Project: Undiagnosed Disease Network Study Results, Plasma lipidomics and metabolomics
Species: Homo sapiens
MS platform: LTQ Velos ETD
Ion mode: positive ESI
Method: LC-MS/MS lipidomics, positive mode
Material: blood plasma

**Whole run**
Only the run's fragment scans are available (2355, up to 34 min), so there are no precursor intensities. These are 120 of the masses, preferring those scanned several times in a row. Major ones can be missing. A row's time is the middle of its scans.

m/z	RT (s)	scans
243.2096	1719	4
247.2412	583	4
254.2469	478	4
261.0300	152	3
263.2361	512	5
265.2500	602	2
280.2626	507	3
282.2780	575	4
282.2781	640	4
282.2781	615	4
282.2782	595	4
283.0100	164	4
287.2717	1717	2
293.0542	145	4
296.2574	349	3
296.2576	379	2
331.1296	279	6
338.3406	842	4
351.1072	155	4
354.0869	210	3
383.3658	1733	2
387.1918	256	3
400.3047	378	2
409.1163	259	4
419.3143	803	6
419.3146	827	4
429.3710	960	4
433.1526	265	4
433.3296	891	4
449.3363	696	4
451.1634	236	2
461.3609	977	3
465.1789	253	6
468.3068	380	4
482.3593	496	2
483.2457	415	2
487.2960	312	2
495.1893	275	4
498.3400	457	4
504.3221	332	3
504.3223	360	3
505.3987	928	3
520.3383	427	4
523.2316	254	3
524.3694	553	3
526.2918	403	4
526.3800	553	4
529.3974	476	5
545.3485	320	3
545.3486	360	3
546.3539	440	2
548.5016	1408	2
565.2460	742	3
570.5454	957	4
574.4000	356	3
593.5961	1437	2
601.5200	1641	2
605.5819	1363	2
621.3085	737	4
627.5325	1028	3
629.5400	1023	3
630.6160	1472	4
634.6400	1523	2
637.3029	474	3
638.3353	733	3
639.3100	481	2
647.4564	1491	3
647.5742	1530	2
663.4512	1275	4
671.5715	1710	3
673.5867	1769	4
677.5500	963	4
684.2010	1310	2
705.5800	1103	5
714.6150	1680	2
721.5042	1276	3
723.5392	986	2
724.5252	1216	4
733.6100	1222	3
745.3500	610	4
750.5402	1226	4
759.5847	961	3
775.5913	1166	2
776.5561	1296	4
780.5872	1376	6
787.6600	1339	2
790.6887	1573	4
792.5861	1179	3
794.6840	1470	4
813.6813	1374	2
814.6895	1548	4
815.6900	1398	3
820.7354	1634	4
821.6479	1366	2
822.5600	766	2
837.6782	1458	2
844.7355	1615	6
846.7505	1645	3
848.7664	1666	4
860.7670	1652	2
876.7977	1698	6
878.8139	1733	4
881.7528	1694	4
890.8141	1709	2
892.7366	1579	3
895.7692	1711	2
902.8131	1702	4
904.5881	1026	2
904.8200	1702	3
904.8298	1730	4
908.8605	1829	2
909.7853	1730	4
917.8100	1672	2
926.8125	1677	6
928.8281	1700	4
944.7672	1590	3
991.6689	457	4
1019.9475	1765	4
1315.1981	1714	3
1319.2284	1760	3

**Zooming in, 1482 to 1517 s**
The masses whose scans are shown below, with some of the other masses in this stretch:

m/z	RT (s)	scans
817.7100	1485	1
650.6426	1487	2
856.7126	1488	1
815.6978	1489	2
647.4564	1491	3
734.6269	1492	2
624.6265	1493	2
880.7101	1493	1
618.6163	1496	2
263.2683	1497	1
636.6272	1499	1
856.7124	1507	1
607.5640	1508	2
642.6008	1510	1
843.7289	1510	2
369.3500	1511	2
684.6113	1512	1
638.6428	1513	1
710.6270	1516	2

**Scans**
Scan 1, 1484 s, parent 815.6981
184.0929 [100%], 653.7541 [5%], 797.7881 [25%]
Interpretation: Tentative composition C47H96N2O6P+.

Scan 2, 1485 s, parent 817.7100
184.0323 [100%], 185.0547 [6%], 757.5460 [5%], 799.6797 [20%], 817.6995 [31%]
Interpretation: Tentative composition C47H98N2O6P+. This scan alone may not settle the call.

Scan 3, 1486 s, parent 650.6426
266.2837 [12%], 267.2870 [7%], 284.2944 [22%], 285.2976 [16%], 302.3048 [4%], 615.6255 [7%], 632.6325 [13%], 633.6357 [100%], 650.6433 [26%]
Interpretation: Composition C42H84NO3+; not identified further.

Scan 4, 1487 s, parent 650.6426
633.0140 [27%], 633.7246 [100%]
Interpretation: Composition C42H84NO3+; not identified further. This scan alone may not settle the call. Much of the strong signal is not assigned to this ion.

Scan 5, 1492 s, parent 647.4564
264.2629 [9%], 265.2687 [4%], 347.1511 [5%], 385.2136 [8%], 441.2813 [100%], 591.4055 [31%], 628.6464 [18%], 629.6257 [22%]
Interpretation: Composition C42H64O3P+; not identified further. This scan alone may not settle the call.

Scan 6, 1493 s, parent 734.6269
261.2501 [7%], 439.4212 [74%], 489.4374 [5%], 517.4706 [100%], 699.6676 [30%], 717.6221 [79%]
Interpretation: Tentative composition C45H84NO6+. This scan alone may not settle the call.
Assigned peaks:
m/z 717.6221 C45H83NO5+•

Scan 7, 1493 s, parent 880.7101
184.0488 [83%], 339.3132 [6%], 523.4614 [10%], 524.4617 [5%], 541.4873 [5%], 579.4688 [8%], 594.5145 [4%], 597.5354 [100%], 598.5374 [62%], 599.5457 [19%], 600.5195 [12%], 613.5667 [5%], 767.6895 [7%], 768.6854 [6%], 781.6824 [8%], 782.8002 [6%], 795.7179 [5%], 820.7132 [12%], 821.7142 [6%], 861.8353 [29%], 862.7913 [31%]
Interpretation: Tentative composition C52H99NO7P+. This scan alone may not settle the call.
Assigned peaks:
m/z 597.5354 C37H74O3P+
m/z 613.5667 C38H78O3P+
m/z 767.6895 C51H91O4+
m/z 768.6854 C50H90NO4+
m/z 781.6824 C48H94O5P+ loss of C4H5NO2
m/z 821.7142 C51H98O5P+ loss of CHNO2

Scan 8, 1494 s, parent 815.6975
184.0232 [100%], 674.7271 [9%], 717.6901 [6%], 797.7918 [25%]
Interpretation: Tentative composition C47H96N2O6P+. This scan alone may not settle the call.

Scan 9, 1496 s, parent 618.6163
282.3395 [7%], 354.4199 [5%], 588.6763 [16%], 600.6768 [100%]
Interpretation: Composition C41H80NO2+; not identified further. This scan alone may not settle the call. Much of the strong signal is not assigned to this ion.

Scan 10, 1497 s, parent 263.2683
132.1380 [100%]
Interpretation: Tentative composition C14H35N2O2+.
Assigned peaks:
m/z 132.1380 C7H18NO+ loss of C7H17NO

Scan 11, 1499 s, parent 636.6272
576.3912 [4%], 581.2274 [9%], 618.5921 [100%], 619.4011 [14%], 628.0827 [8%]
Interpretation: Tentative composition C41H82NO3+. Likely class: Sphingolipids.

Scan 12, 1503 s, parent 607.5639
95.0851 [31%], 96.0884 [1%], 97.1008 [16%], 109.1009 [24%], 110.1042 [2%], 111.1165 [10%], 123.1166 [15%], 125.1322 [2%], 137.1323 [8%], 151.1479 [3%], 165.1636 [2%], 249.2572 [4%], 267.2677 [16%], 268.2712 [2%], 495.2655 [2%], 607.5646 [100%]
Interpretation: Composition C39H75O4+; not identified further. Likely class: Glycerolipids.
Assigned peaks:
m/z 95.0851 C7H11+
m/z 97.1008 C7H13+
m/z 109.1009 C8H13+
m/z 111.1165 C8H15+
m/z 123.1166 C9H15+
m/z 125.1322 C9H17+
m/z 137.1323 C10H17+
m/z 151.1479 C11H19+
m/z 165.1636 C12H21+
m/z 249.2572 C18H33+
m/z 267.2677 C18H35O+
m/z 607.5646 C39H75O4+ (precursor)

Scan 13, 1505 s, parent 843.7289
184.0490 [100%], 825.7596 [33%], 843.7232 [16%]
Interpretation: Probably SM 44:1;O2, C49H99N2O6P, as [M+H]+. This scan alone may not settle the call.

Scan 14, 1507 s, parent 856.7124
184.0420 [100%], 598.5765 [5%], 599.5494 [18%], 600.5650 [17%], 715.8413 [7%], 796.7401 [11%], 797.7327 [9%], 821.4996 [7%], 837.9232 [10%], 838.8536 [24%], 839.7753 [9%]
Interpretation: Tentative composition C50H99NO7P+. This scan alone may not settle the call.

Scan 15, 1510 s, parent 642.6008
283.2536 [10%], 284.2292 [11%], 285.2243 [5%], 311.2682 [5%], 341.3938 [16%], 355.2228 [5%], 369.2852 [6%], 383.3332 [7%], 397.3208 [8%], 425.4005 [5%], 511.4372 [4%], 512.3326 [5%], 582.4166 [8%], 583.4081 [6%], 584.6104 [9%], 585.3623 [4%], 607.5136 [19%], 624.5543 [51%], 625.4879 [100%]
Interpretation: Tentative composition C39H80NO5+.

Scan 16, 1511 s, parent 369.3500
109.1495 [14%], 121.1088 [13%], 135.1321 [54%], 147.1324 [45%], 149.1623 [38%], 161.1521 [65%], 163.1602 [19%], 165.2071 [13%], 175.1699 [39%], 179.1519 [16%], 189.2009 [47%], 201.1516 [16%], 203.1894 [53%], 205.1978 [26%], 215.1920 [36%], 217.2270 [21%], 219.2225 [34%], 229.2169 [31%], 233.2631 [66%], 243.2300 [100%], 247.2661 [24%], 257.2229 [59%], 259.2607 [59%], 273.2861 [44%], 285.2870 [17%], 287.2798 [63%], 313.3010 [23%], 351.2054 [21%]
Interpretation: Composition C27H45+; not identified further. This scan alone may not settle the call. Much of the strong signal is not assigned to this ion.

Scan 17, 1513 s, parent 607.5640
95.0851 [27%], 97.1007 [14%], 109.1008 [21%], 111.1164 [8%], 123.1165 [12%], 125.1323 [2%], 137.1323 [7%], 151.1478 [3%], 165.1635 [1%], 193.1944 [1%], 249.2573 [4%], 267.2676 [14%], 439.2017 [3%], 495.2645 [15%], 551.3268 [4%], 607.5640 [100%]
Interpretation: Ion C39H75O4+, likely [M+H-H2O]+ of C39H76O5; structure open. Likely class: Glycerolipids.
Assigned peaks:
m/z 95.0851 C7H11+
m/z 97.1007 C7H13+
m/z 109.1008 C8H13+
m/z 111.1164 C8H15+
m/z 123.1165 C9H15+
m/z 125.1323 C9H17+
m/z 137.1323 C10H17+
m/z 151.1478 C11H19+
m/z 165.1635 C12H21+
m/z 193.1944 C14H25+
m/z 249.2573 C18H33+
m/z 267.2676 C18H35O+
m/z 607.5640 C39H75O4+ (precursor)

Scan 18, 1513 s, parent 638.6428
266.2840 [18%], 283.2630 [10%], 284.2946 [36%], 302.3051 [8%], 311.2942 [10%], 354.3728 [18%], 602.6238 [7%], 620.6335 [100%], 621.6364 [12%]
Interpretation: Probably Cer 41:0;O2, C41H83NO3, as [M+H]+.
Assigned peaks:
m/z 266.2840 C18H36N+
m/z 283.2630 C18H35O2+
m/z 284.2946 C18H38NO+
m/z 302.3051 C18H40NO2+
m/z 311.2942 C20H39O2+
m/z 354.3728 C23H48NO+
m/z 602.6238 C41H80NO+ loss of 2 H2O
m/z 620.6335 C41H82NO2+ loss of H2O

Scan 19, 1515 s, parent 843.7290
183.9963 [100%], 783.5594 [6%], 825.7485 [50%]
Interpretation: Tentative composition C49H100N2O6P+. This scan alone may not settle the call.

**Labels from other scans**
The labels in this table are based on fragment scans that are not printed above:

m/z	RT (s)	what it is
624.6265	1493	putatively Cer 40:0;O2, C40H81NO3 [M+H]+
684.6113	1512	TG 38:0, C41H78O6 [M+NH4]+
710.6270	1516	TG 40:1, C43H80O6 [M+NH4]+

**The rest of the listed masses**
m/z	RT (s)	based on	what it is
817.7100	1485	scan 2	tentatively C47H98N2O6P+
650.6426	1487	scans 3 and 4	probably C42H84NO3+
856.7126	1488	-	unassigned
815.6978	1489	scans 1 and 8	tentatively C47H96N2O6P+
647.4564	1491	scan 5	probably C42H64O3P+
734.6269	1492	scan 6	tentatively C45H84NO6+
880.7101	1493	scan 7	tentatively C52H99NO7P+
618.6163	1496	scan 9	probably C41H80NO2+ (the spectrum may be mixed)
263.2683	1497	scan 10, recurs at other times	tentatively C14H35N2O2+ (perhaps background, or a peak's tail)
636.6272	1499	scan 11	tentatively C41H82NO3+
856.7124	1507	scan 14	tentatively C50H99NO7P+
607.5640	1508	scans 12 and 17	probably C39H76O5 [M+H-H2O]+
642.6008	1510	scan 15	tentatively C39H80NO5+
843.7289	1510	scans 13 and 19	likely SM 44:1;O2, C49H99N2O6P [M+H]+
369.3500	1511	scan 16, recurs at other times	probably C27H45+ (the spectrum may be mixed) (perhaps background, or a peak's tail)
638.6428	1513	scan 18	likely Cer 41:0;O2, C41H83NO3 [M+H]+